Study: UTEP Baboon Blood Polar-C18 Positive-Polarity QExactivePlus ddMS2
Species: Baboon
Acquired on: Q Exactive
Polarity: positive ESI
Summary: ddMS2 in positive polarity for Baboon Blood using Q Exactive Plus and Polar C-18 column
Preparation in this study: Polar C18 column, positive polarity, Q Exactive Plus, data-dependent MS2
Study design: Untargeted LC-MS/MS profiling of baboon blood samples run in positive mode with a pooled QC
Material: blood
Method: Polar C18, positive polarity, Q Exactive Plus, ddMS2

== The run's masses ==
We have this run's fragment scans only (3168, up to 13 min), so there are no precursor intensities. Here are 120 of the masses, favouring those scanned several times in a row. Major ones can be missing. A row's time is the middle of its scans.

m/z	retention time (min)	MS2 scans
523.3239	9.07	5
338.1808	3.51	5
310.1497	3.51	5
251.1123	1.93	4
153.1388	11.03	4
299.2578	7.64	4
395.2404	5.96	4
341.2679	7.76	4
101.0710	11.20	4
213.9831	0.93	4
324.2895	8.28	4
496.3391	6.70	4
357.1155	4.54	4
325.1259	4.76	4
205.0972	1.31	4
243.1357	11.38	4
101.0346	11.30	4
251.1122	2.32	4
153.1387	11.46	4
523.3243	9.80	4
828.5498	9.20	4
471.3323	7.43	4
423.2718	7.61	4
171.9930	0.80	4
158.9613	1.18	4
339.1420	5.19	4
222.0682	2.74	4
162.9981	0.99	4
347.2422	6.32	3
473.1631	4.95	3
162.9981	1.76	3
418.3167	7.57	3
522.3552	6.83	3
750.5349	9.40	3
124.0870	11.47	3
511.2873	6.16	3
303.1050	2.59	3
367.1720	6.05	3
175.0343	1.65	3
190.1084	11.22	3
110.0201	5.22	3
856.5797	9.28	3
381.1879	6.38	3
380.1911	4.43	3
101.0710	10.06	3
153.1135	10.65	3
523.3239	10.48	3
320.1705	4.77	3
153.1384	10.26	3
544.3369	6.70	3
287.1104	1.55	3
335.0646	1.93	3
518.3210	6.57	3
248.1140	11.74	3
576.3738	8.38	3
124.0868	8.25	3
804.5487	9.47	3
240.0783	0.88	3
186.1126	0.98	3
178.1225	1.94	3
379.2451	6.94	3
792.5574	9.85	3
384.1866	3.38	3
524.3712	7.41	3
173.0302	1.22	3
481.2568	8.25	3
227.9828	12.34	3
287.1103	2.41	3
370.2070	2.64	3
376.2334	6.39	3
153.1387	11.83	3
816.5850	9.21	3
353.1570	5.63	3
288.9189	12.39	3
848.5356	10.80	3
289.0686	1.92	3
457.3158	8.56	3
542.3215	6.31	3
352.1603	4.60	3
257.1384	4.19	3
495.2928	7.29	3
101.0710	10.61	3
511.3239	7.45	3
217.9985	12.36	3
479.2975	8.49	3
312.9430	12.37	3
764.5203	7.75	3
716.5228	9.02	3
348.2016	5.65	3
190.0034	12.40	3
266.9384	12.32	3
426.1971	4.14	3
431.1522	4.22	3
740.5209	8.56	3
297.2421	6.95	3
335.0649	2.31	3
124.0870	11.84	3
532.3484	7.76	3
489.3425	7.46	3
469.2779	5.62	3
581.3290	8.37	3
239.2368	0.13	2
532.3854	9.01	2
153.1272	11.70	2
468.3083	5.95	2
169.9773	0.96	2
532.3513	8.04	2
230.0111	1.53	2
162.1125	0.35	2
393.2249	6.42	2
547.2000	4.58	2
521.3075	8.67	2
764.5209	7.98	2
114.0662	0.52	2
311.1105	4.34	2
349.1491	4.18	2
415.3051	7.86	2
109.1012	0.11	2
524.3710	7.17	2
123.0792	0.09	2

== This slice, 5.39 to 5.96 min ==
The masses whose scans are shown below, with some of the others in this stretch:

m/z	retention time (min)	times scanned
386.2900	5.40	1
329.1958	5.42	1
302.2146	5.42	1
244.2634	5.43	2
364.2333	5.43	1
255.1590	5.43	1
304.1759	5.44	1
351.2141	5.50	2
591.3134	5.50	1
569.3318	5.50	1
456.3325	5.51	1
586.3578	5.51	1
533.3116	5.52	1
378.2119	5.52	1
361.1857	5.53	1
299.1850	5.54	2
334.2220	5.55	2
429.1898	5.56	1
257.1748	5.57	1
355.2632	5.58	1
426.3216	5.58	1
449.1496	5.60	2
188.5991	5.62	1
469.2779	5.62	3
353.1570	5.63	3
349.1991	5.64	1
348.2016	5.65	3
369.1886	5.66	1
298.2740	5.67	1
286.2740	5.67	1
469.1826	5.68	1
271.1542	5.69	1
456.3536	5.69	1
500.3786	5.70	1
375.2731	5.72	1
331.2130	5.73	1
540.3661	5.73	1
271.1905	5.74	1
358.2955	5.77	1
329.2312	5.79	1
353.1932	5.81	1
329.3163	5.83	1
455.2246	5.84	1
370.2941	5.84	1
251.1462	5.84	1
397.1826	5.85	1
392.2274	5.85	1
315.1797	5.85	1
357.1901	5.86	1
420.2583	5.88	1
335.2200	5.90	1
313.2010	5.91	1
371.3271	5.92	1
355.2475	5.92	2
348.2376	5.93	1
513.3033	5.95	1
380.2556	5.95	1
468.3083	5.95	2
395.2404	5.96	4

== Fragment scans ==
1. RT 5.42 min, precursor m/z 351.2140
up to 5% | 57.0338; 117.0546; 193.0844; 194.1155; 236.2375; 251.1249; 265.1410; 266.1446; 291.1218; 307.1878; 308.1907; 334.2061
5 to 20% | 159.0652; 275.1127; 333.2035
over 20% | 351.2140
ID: C18H32NaO5+; most likely C18H32O5 as [M+Na]+. No structure assigned. (p = 0.97).
Peak assignments: m/z 351.2140 precursor; m/z 333.2035 C18H30NaO4+ (loss of H2O); m/z 307.1878 C16H28NaO4+ (loss of C2H4O); m/z 265.1410 C13H22NaO4+ (loss of C5H10O); m/z 251.1249 C12H20NaO4+; m/z 193.0844 C9H14NaO3+; m/z 159.0652 C7H11O4+; m/z 117.0546 C5H9O3+; m/z 57.0338 C3H5O+

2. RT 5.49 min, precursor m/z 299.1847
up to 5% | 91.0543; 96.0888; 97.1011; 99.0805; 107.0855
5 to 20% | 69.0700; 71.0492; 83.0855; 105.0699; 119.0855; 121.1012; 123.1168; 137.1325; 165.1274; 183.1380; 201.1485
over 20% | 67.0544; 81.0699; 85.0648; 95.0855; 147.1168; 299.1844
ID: Ion formula C16H27O5+; adduct and structure open. (p = 0.93).
Peak assignments: m/z 299.1844 precursor; m/z 201.1485 C11H21O3+ (loss of C5H6O2); m/z 183.1380 C11H19O2+; m/z 165.1274 C11H17O+; m/z 147.1168 C11H15+; m/z 137.1325 C10H17+; m/z 123.1168 C9H15+; m/z 121.1012 C9H13+; m/z 119.0855 C9H11+; m/z 107.0855 C8H11+; m/z 105.0699 C8H9+; m/z 99.0805 C6H11O+; m/z 97.1011 C7H13+; m/z 95.0855 C7H11+; m/z 91.0543 C7H7+; m/z 85.0648 C5H9O+; m/z 83.0855 C6H11+; m/z 81.0699 C6H9+; m/z 71.0492 C4H7O+; m/z 69.0700 C5H9+; m/z 67.0544 C5H7+

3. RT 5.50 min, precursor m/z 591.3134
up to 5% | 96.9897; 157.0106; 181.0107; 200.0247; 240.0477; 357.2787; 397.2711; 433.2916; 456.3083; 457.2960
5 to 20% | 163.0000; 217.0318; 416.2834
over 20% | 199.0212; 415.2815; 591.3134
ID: C30H48NaO10+; most likely C30H48O10 as [M+Na]+. No structure assigned. (p = 0.97). Class: Steroids and steroid derivatives.
Peak assignments: m/z 591.3134 precursor; m/z 415.2815 C24H40NaO4+; m/z 217.0318 C6H10NaO7+; m/z 199.0212 C6H8NaO6+; m/z 181.0107 C6H6NaO5+; m/z 163.0000 C6H4NaO4+
Structure candidates for C30H48O10 [M+Na]+, most likely first: chenodeoxycholoyl-24-O-(beta-glucuronate), CC(CCC(=O)OC1OC(C(=O)O)C(O)C(O)C1O)C1CCC2C3C(O)CC4CC(O)CCC4(C)C3CCC12C: 0.18; hyodeoxycholate 6-O-(beta-glucuronate), CC(CCC(=O)O)C1CCC2C3CC(OC4OC(C(=O)O)C(O)C(O)C4O)C4CC(O)CCC4(C)C3CCC12C: 0.10; CC(CCC(=O)O)C1CCC2C3C(O)CC4CC(OC5OC(C(=O)O)C(O)C(O)C5O)CCC4(C)C3CCC12C: 0.07; deoxycholoyl-24-O-(beta-glucuronate), CC(CCC(=O)OC1OC(C(=O)O)C(O)C(O)C1O)C1CCC2C3CCC4CC(O)CCC4(C)C3CC(O)C12C: 0.07; none of these: 0.58

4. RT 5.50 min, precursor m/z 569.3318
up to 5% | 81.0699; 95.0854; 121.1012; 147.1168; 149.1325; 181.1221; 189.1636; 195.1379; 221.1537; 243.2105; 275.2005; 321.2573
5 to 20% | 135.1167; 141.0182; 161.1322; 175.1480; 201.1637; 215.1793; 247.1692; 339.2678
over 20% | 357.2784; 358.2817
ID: Appears at about the same time as scan 3, and the two masses fit one molecule, C30H48O10, as [M+Na]+ there and [M+H]+ here. Putatively 23-carboxy-7-hydroxy-24-norcholan-3-yl b-D-glucopyranosiduronic acid (C30H48O10, [M+H]+): CC(CCC(=O)O)C1CCC2C3C(O)CC4CC(OC5OC(C(=O)O)C(O)C(O)C5O)CCC4(C)C3CCC12C Could also be CC(CCC(=O)O)C1CCC2C3CCC4CC(OC5OC(C(=O)O)C(O)C(O)C5O)CCC4(C)C3CC(O)C12C. Compound class: Lipids and lipid-like molecules > Steroids and steroid derivatives.
Peak assignments: m/z 357.2784 C24H37O2+; m/z 339.2678 C24H35O+; m/z 275.2005 C18H27O2+; m/z 247.1692 C16H23O2+; m/z 243.2105 C18H27+; m/z 221.1537 C14H21O2+; m/z 215.1793 C16H23+; m/z 201.1637 C15H21+; m/z 195.1379 C12H19O2+; m/z 189.1636 C14H21+; m/z 181.1221 C11H17O2+; m/z 175.1480 C13H19+; m/z 161.1322 C12H17+; m/z 149.1325 C11H17+; m/z 147.1168 C11H15+; m/z 141.0182 C6H5O4+; m/z 135.1167 C10H15+; m/z 121.1012 C9H13+

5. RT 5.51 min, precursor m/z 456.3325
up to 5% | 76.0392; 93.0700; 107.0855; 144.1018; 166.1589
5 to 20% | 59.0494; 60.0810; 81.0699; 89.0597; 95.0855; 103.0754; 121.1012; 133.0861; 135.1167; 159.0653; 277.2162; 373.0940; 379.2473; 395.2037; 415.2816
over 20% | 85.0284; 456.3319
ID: CAR 18:2;O2, C25H45NO6, [M+H]+; acylcarnitine by its class-specific fragments. Only the carbons, unsaturation and extra oxygens of the chain are known.
Peak assignments: m/z 456.3319 precursor; m/z 379.2473 C22H35O5+; m/z 277.2162 C18H29O2+; m/z 166.1589 C11H20N+; m/z 159.0653 C7H11O4+; m/z 144.1018 C7H14NO2+; m/z 135.1167 C10H15+; m/z 121.1012 C9H13+; m/z 107.0855 C8H11+; m/z 103.0754 C5H11O2+; m/z 95.0855 C7H11+; m/z 93.0700 C7H9+; m/z 85.0284 C4H5O2+; m/z 81.0699 C6H9+; m/z 76.0392 C2H6NO2+; m/z 60.0810 C3H10N+; m/z 59.0494 C3H7O+

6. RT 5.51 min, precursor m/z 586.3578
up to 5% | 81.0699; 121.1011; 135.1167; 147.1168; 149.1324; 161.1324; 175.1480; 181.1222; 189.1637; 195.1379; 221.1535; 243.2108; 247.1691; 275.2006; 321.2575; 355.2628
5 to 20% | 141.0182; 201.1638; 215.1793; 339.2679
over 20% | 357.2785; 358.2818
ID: Appears at about the same time as scan 4, and the two masses fit one molecule, C30H48O10, as [M+H]+ there and [M+NH4]+ here. So this ion is probably C30H52NO10+.
Peak assignments: m/z 357.2785 C24H37O2+; m/z 275.2006 C18H27O2+; m/z 247.1691 C16H23O2+; m/z 215.1793 C16H23+; m/z 201.1638 C15H21+; m/z 175.1480 C13H19+; m/z 161.1324 C12H17+; m/z 141.0182 C6H5O4+; m/z 135.1167 C10H15+
Structure candidates for C30H48O10 [M+NH4]+, most likely first: CC(CCC(=O)O)C1CCC2C3C(O)CC4CC(OC5OC(C(=O)O)C(O)C(O)C5O)CCC4(C)C3CCC12C: 0.14; chenodeoxycholoyl-24-O-(beta-glucuronate), CC(CCC(=O)OC1OC(C(=O)O)C(O)C(O)C1O)C1CCC2C3C(O)CC4CC(O)CCC4(C)C3CCC12C: 0.11; hyodeoxycholate 6-O-(beta-glucuronate), CC(CCC(=O)O)C1CCC2C3CC(OC4OC(C(=O)O)C(O)C(O)C4O)C4CC(O)CCC4(C)C3CCC12C: 0.06; deoxycholic acid 3-glucuronide, CC(CCC(=O)O)C1CCC2C3CCC4CC(OC5OC(C(=O)O)C(O)C(O)C5O)CCC4(C)C3CC(O)C12C: 0.05; none of these: 0.64

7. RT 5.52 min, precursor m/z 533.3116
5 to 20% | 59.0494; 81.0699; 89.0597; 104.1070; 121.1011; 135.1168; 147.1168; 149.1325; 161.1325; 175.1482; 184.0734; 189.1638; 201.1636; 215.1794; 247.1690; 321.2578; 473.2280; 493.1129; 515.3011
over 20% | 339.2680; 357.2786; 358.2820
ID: Ion formula C30H45O8+; adduct and structure open. (p = 1.00). Class: Steroids and steroid derivatives.
Peak assignments: m/z 515.3011 C30H43O7+ (loss of H2O); m/z 357.2786 C24H37O2+; m/z 339.2680 C24H35O+; m/z 321.2578 C24H33+; m/z 247.1690 C16H23O2+; m/z 215.1794 C16H23+; m/z 201.1636 C15H21+; m/z 189.1638 C14H21+; m/z 175.1482 C13H19+; m/z 161.1325 C12H17+; m/z 149.1325 C11H17+; m/z 147.1168 C11H15+; m/z 135.1168 C10H15+; m/z 121.1011 C9H13+; m/z 81.0699 C6H9+; m/z 59.0494 C3H7O+

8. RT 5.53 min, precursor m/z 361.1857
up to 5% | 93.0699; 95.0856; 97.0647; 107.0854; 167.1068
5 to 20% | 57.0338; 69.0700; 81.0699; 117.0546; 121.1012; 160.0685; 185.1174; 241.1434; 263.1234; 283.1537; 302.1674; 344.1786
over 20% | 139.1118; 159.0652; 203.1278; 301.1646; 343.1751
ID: Ion formula C17H29O8+; adduct and structure open. (p = 1.00).
Peak assignments: m/z 343.1751 C17H27O7+ (loss of H2O); m/z 301.1646 C15H25O6+ (loss of C2H4O2); m/z 283.1537 C15H23O5+ (loss of C2H6O3); m/z 241.1434 C13H21O4+; m/z 203.1278 C10H19O4+; m/z 185.1174 C10H17O3+; m/z 159.0652 C7H11O4+; m/z 139.1118 C9H15O+; m/z 121.1012 C9H13+; m/z 117.0546 C5H9O3+; m/z 93.0699 C7H9+; m/z 81.0699 C6H9+; m/z 69.0700 C5H9+; m/z 57.0338 C3H5O+

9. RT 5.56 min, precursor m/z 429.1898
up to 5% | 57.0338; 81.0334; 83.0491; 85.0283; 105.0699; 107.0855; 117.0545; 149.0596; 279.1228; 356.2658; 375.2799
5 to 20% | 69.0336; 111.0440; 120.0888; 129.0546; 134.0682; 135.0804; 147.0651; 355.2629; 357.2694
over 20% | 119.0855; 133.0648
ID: Ion formula C24H29O7+; adduct and structure open. (p = 0.94).
Peak assignments: m/z 147.0651 C6H11O4+; m/z 135.0804 C9H11O+; m/z 133.0648 C9H9O+; m/z 129.0546 C6H9O3+; m/z 119.0855 C9H11+; m/z 111.0440 C6H7O2+; m/z 69.0336 C4H5O+

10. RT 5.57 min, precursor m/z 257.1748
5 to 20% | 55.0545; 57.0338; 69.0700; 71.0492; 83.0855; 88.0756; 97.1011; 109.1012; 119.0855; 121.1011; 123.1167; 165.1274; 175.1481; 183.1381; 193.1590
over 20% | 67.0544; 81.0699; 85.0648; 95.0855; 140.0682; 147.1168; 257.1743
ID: Ion formula C14H25O4+; adduct and structure open. (p = 1.00).
Peak assignments: m/z 257.1743 precursor; m/z 193.1590 C13H21O+ (loss of CH2O2 + H2O); m/z 183.1381 C11H19O2+ (loss of C3H6O2); m/z 175.1481 C13H19+; m/z 165.1274 C11H17O+ (loss of C3H8O3); m/z 147.1168 C11H15+; m/z 123.1167 C9H15+; m/z 121.1011 C9H13+; m/z 119.0855 C9H11+; m/z 109.1012 C8H13+; m/z 97.1011 C7H13+; m/z 95.0855 C7H11+; m/z 85.0648 C5H9O+; m/z 83.0855 C6H11+; m/z 81.0699 C6H9+; m/z 71.0492 C4H7O+; m/z 69.0700 C5H9+; m/z 67.0544 C5H7+; m/z 57.0338 C3H5O+; m/z 55.0545 C4H7+

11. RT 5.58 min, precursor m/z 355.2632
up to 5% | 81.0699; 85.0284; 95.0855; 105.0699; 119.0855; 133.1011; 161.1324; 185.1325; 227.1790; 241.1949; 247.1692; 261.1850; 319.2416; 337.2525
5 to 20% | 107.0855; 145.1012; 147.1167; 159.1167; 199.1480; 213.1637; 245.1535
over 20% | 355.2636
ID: Ion formula C24H35O2+; adduct and structure open. (p = 1.00). Class: Steroids and steroid derivatives.
Peak assignments: m/z 355.2636 precursor; m/z 337.2525 C24H33O+ (loss of H2O); m/z 319.2416 C24H31+ (loss of 2 H2O); m/z 261.1850 C17H25O2+ (loss of C7H10); m/z 247.1692 C16H23O2+; m/z 245.1535 C16H21O2+; m/z 241.1949 C18H25+; m/z 227.1790 C17H23+; m/z 213.1637 C16H21+; m/z 199.1480 C15H19+; m/z 185.1325 C14H17+; m/z 161.1324 C12H17+; m/z 159.1167 C12H15+; m/z 147.1167 C11H15+; m/z 145.1012 C11H13+; m/z 133.1011 C10H13+; m/z 119.0855 C9H11+; m/z 107.0855 C8H11+; m/z 105.0699 C8H9+; m/z 95.0855 C7H11+; m/z 85.0284 C4H5O2+; m/z 81.0699 C6H9+

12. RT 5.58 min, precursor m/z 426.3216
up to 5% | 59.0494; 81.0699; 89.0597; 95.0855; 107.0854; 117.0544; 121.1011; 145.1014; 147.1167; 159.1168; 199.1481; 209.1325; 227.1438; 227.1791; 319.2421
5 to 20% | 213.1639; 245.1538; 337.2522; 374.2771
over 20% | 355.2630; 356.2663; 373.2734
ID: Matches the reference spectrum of cholic acid. Formula C24H40O5, ion [M+NH4]+, structure CC(CCC(=O)O)C1CCC2C3C(O)CC4CC(O)CCC4(C)C3CC(O)C12C. Class: Lipids and lipid-like molecules > Steroids and steroid derivatives.
Peak assignments: m/z 373.2734 C24H37O3+ (loss of 2 H2O + NH3); m/z 355.2630 C24H35O2+; m/z 337.2522 C24H33O+; m/z 227.1791 C17H23+; m/z 227.1438 C16H19O+; m/z 213.1639 C16H21+; m/z 209.1325 C16H17+; m/z 199.1481 C15H19+; m/z 159.1168 C12H15+; m/z 147.1167 C11H15+; m/z 145.1014 C11H13+; m/z 121.1011 C9H13+; m/z 107.0854 C8H11+; m/z 95.0855 C7H11+; m/z 81.0699 C6H9+

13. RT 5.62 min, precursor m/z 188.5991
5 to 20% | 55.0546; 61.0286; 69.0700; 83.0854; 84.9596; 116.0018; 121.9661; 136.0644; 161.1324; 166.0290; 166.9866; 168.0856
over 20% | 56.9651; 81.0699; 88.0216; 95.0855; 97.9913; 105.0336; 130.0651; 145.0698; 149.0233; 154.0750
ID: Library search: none. No formula scored well.

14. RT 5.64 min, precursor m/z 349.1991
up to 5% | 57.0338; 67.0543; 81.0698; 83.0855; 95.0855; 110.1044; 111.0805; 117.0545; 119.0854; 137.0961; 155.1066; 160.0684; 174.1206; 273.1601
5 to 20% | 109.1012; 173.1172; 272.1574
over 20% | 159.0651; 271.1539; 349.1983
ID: Tentative composition C18H30NaO5+. This ion alone may not settle the call. (p = 0.64).
Peak assignments: m/z 349.1983 precursor; m/z 271.1539 C14H23O5+ (loss of C4H7Na); m/z 173.1172 C9H17O3+; m/z 159.0651 C7H11O4+; m/z 155.1066 C9H15O2+; m/z 117.0545 C5H9O3+; m/z 109.1012 C8H13+; m/z 67.0543 C5H7+; m/z 57.0338 C3H5O+

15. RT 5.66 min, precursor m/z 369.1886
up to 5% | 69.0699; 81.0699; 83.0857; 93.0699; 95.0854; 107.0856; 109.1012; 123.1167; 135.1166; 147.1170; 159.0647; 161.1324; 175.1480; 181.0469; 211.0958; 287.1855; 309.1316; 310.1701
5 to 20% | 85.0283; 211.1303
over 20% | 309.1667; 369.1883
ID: C17H30NaO7+; most likely C17H30O7 as [M+Na]+. No structure assigned. (p = 0.98).
Peak assignments: m/z 369.1883 precursor; m/z 309.1667 C15H26NaO5+ (loss of C2H4O2); m/z 309.1316 C14H22NaO6+ (loss of C3H8O); m/z 287.1855 C15H27O5+ (loss of C2H3NaO2); m/z 211.1303 C10H20NaO3+; m/z 211.0958 C11H15O4+; m/z 181.0469 C7H10NaO4+; m/z 175.1480 C13H19+; m/z 161.1324 C12H17+; m/z 159.0647 C7H11O4+; m/z 147.1170 C11H15+; m/z 135.1166 C10H15+; m/z 123.1167 C9H15+; m/z 109.1012 C8H13+; m/z 107.0856 C8H11+; m/z 95.0854 C7H11+; m/z 93.0699 C7H9+; m/z 85.0283 C4H5O2+; m/z 83.0857 C6H11+; m/z 81.0699 C6H9+; m/z 69.0699 C5H9+

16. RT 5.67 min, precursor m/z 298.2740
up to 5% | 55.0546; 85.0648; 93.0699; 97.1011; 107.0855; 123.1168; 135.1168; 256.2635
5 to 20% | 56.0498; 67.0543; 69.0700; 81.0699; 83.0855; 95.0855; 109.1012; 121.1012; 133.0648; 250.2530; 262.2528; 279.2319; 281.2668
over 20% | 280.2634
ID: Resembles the [M+H]+ spectrum of SPB 17:1;O2 (m/z 286.2741); the precursor differs by +C. Ion C18H36NO2+, neutral C18H35NO2. The formula is firmer than the structure.
Peak assignments: m/z 280.2634 C18H34NO+ (loss of H2O); m/z 262.2528 C18H32N+ (loss of 2 H2O); m/z 250.2530 C17H32N+ (loss of CH4O2); m/z 135.1168 C10H15+; m/z 123.1168 C9H15+; m/z 121.1012 C9H13+; m/z 109.1012 C8H13+; m/z 107.0855 C8H11+; m/z 97.1011 C7H13+; m/z 95.0855 C7H11+; m/z 93.0699 C7H9+; m/z 83.0855 C6H11+; m/z 81.0699 C6H9+; m/z 69.0700 C5H9+; m/z 67.0543 C5H7+; m/z 56.0498 C3H6N+; m/z 55.0546 C4H7+

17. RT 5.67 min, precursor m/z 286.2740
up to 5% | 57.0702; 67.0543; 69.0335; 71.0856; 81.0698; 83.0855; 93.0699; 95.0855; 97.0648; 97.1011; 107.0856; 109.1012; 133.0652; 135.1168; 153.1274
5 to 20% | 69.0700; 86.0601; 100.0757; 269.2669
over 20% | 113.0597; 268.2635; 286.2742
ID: C17H36NO2+; most likely C17H35NO2 as [M+H]+. No structure assigned. (p = 0.90).
Peak assignments: m/z 286.2742 precursor; m/z 268.2635 C17H34NO+ (loss of H2O); m/z 135.1168 C10H15+; m/z 113.0597 C6H9O2+; m/z 100.0757 C5H10NO+; m/z 86.0601 C4H8NO+; m/z 81.0698 C6H9+; m/z 69.0700 C5H9+; m/z 69.0335 C4H5O+

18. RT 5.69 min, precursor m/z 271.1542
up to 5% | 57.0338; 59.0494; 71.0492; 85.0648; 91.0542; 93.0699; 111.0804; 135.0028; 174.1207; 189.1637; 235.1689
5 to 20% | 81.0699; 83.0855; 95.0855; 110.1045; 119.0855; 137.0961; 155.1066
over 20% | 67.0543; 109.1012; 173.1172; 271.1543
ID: C14H23O5+; most likely C14H22O5 as [M+H]+. No structure assigned. (p = 0.78). Class: Fatty Acyls.
Peak assignments: m/z 271.1543 precursor; m/z 173.1172 C9H17O3+ (loss of C5H6O2); m/z 155.1066 C9H15O2+; m/z 137.0961 C9H13O+; m/z 119.0855 C9H11+; m/z 111.0804 C7H11O+; m/z 109.1012 C8H13+; m/z 95.0855 C7H11+; m/z 93.0699 C7H9+; m/z 91.0542 C7H7+; m/z 83.0855 C6H11+; m/z 81.0699 C6H9+; m/z 67.0543 C5H7+; m/z 59.0494 C3H7O+

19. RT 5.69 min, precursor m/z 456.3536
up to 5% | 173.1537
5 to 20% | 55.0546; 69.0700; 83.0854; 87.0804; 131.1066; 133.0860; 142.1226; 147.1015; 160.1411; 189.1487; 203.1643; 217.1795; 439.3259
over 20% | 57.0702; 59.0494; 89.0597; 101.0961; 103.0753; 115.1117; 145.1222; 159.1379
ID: C22H50NO8+; most likely C22H46O8 as [M+NH4]+. No structure assigned. (p = 0.97). Class: Organooxygen compounds.
Peak assignments: m/z 439.3259 C22H47O8+ (loss of NH3); m/z 217.1795 C12H25O3+; m/z 203.1643 C11H23O3+; m/z 189.1487 C10H21O3+; m/z 173.1537 C10H21O2+; m/z 159.1379 C9H19O2+; m/z 147.1015 C7H15O3+; m/z 145.1222 C8H17O2+; m/z 133.0860 C6H13O3+; m/z 131.1066 C7H15O2+; m/z 115.1117 C7H15O+; m/z 103.0753 C5H11O2+; m/z 101.0961 C6H13O+; m/z 89.0597 C4H9O2+; m/z 87.0804 C5H11O+; m/z 83.0854 C6H11+; m/z 69.0700 C5H9+; m/z 59.0494 C3H7O+; m/z 57.0702 C4H9+; m/z 55.0546 C4H7+

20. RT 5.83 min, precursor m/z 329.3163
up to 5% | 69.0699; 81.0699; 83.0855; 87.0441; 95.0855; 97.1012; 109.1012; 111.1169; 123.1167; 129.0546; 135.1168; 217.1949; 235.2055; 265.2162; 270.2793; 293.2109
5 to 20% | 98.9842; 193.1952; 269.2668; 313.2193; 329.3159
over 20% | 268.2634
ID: Likely N,N-dimethyl-3-(tetradecanoylamino)propan-1-amine oxide, CCCCCCCCCCCCCC(=O)NCCC[N+](C)(C)[O-] or a close isomer (C19H40N2O2, [M+H]+). (p = 0.70). Class: Fatty Acyls.
Peak assignments: m/z 329.3159 precursor; m/z 268.2634 C17H34NO+ (loss of C2H7NO)

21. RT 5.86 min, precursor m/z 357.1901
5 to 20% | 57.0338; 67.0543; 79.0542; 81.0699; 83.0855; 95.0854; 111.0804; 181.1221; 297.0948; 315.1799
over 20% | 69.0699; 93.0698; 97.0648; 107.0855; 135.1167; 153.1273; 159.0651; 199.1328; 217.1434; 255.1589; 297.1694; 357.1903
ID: Ion formula C18H29O7+; adduct and structure open. This ion alone may not settle the call. (p = 0.95).
Peak assignments: m/z 357.1903 precursor; m/z 315.1799 C16H27O6+ (loss of C2H2O); m/z 297.1694 C16H25O5+ (loss of C2H4O2); m/z 255.1589 C14H23O4+; m/z 217.1434 C11H21O4+; m/z 199.1328 C11H19O3+; m/z 181.1221 C11H17O2+; m/z 159.0651 C7H11O4+; m/z 153.1273 C10H17O+; m/z 135.1167 C10H15+; m/z 111.0804 C7H11O+; m/z 107.0855 C8H11+; m/z 97.0648 C6H9O+; m/z 95.0854 C7H11+; m/z 93.0698 C7H9+; m/z 83.0855 C6H11+; m/z 81.0699 C6H9+; m/z 79.0542 C6H7+; m/z 69.0699 C5H9+; m/z 67.0543 C5H7+; m/z 57.0338 C3H5O+

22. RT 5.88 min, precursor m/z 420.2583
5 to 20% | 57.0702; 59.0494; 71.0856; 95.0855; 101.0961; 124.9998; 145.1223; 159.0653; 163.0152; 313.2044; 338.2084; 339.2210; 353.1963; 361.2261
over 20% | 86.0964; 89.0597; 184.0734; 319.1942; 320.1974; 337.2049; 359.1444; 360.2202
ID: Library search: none. No formula scored well. By mass alone: 159.0653 C7H11O4+, 145.1223 C8H17O2+, 101.0961 C6H13O+, 95.0855 C7H11+, 89.0597 C4H9O2+, 86.0964 C5H12N+, 71.0856 C5H11+, 59.0494 C3H7O+, 57.0702 C4H9+.

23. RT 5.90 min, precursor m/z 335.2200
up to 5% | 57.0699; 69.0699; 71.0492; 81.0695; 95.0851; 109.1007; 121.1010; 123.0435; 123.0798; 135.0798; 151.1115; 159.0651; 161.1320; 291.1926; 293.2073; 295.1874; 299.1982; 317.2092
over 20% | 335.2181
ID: Tentative composition C18H32NaO4+. The call may need more than this one scan. (p = 0.66).
Peak assignments: m/z 335.2181 precursor; m/z 317.2092 C18H30NaO3+ (loss of H2O); m/z 295.1874 C15H28NaO4+ (loss of C3H4); m/z 291.1926 C16H28NaO3+ (loss of C2H4O); m/z 161.1320 C12H17+; m/z 159.0651 C7H11O4+; m/z 151.1115 C10H15O+; m/z 135.0798 C9H11O+; m/z 123.0798 C8H11O+; m/z 123.0435 C7H7O2+; m/z 121.1010 C9H13+; m/z 109.1007 C8H13+; m/z 95.0851 C7H11+; m/z 81.0695 C6H9+; m/z 71.0492 C4H7O+; m/z 69.0699 C5H9+; m/z 57.0699 C4H9+

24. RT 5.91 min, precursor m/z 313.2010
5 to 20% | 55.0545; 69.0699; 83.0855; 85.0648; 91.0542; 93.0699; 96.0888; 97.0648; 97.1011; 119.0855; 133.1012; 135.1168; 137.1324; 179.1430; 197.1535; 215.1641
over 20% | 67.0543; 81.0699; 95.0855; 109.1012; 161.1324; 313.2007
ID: Tentative composition C17H29O5+. (p = 0.78).
Peak assignments: m/z 313.2007 precursor; m/z 215.1641 C12H23O3+ (loss of C5H6O2); m/z 197.1535 C12H21O2+; m/z 179.1430 C12H19O+; m/z 161.1324 C12H17+; m/z 137.1324 C10H17+; m/z 135.1168 C10H15+; m/z 133.1012 C10H13+; m/z 119.0855 C9H11+; m/z 109.1012 C8H13+; m/z 97.1011 C7H13+; m/z 97.0648 C6H9O+; m/z 95.0855 C7H11+; m/z 93.0699 C7H9+; m/z 91.0542 C7H7+; m/z 85.0648 C5H9O+; m/z 83.0855 C6H11+; m/z 81.0699 C6H9+; m/z 69.0699 C5H9+; m/z 67.0543 C5H7+; m/z 55.0545 C4H7+

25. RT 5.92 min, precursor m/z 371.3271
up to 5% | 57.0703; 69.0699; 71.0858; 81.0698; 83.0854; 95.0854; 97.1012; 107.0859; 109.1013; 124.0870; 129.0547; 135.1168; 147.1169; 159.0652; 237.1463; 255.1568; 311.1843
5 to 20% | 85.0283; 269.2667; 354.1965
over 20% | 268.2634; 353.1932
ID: Ion formula C21H43N2O3+; adduct and structure open. (p = 1.00). Class: Carboxylic acids and derivatives.
Peak assignments: m/z 268.2634 C17H34NO+; m/z 95.0854 C7H11+; m/z 85.0283 C4H5O2+

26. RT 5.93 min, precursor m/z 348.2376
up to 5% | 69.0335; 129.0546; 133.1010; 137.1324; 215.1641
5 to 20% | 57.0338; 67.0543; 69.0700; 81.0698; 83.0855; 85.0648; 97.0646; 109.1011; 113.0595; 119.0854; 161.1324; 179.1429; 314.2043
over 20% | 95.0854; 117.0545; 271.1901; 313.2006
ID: C17H34NO6+; most likely C17H30O6 as [M+NH4]+. No structure assigned. (p = 1.00).
Peak assignments: m/z 313.2006 C17H29O5+ (loss of H2O + NH3); m/z 271.1901 C15H27O4+ (loss of C2H7NO2); m/z 179.1429 C12H19O+; m/z 161.1324 C12H17+; m/z 133.1010 C10H13+; m/z 129.0546 C6H9O3+; m/z 119.0854 C9H11+; m/z 117.0545 C5H9O3+; m/z 113.0595 C6H9O2+; m/z 109.1011 C8H13+; m/z 97.0646 C6H9O+; m/z 95.0854 C7H11+; m/z 85.0648 C5H9O+; m/z 83.0855 C6H11+; m/z 81.0698 C6H9+; m/z 69.0700 C5H9+; m/z 69.0335 C4H5O+; m/z 67.0543 C5H7+; m/z 57.0338 C3H5O+

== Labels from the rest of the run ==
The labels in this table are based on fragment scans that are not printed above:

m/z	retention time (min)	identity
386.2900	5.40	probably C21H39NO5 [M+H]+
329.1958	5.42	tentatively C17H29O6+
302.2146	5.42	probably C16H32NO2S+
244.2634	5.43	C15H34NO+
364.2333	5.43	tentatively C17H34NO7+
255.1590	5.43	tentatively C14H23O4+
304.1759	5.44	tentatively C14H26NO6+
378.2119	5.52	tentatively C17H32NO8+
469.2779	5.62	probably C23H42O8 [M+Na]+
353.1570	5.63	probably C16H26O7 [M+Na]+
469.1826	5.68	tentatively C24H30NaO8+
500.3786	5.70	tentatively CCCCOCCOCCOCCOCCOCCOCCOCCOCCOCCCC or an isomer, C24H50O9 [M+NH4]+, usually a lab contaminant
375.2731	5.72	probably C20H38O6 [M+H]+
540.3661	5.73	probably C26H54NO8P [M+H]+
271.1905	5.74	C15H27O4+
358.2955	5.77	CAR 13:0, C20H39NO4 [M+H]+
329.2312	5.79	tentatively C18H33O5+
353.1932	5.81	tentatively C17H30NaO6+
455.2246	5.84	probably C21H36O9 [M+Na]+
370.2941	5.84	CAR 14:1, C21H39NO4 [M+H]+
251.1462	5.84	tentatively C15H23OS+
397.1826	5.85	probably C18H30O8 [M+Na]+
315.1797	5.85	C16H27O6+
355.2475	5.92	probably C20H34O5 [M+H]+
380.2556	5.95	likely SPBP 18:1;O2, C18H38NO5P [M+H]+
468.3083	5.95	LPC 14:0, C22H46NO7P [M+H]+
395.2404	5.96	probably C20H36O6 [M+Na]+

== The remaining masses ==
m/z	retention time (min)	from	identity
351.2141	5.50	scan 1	probably C18H32O5 [M+Na]+
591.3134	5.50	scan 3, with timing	probably [M+Na]+ of the molecule that gives 569.3318 (C30H48O10)
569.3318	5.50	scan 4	putatively 23-carboxy-7-hydroxy-24-norcholan-3-yl b-D-glucopyranosiduronic acid or an isomer, C30H48O10 [M+H]+
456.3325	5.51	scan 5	CAR 18:2;O2, C25H45NO6 [M+H]+
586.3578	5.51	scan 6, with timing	probably [M+NH4]+ of the molecule that gives 569.3318 (C30H48O10)
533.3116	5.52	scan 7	C30H45O8+
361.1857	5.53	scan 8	C17H29O8+
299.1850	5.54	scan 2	C16H27O5+
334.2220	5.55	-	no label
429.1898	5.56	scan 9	C24H29O7+
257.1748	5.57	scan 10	C14H25O4+
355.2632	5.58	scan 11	C24H35O2+
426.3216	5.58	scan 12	putatively cholic acid, C24H40O5 [M+NH4]+
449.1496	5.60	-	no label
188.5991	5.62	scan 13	no label
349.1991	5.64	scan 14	tentatively C18H30NaO5+
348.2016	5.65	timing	probably [M+NH4]+ of the molecule that gives 353.1570 (C16H26O7)
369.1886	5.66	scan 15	probably C17H30O7 [M+Na]+
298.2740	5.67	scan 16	probably C18H35NO2 [M+H]+
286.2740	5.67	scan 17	probably C17H35NO2 [M+H]+
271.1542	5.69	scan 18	probably C14H22O5 [M+H]+
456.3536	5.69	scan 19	probably C22H46O8 [M+NH4]+
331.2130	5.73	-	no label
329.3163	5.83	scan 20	likely N,N-dimethyl-3-(tetradecanoylamino)propan-1-amine oxide or an isomer, C19H40N2O2 [M+H]+, usually a lab contaminant
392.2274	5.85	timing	probably [M+NH4]+ of the molecule that gives 397.1826 (C18H30O8)
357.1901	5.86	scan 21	probably C18H29O7+
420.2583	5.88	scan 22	no label
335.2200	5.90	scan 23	tentatively C18H32NaO4+
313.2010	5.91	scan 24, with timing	probably [M+H-H2O]+ of the molecule that gives 348.2376 (C17H30O6)
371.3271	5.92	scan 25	C21H43N2O3+
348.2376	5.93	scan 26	probably C17H30O6 [M+NH4]+
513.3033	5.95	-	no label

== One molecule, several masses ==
- At 5.50 min, 3 masses probably come from one molecule, putatively 23-carboxy-7-hydroxy-24-norcholan-3-yl b-D-glucopyranosiduronic acid or an isomer (C30H48O10): 569.3318 [M+H]+, 591.3134 [M+Na]+ and 586.3578 [M+NH4]+.
- At 5.63 min, 2 masses probably come from one molecule, C16H26O7: 353.1570 [M+Na]+ and 348.2016 [M+NH4]+.
- At 5.85 min, 2 masses probably come from one molecule, C18H30O8: 397.1826 [M+Na]+ and 392.2274 [M+NH4]+.
- At 5.93 min, 2 masses probably come from one molecule, C17H30O6: 348.2376 [M+NH4]+ and 313.2010 [M+H-H2O]+.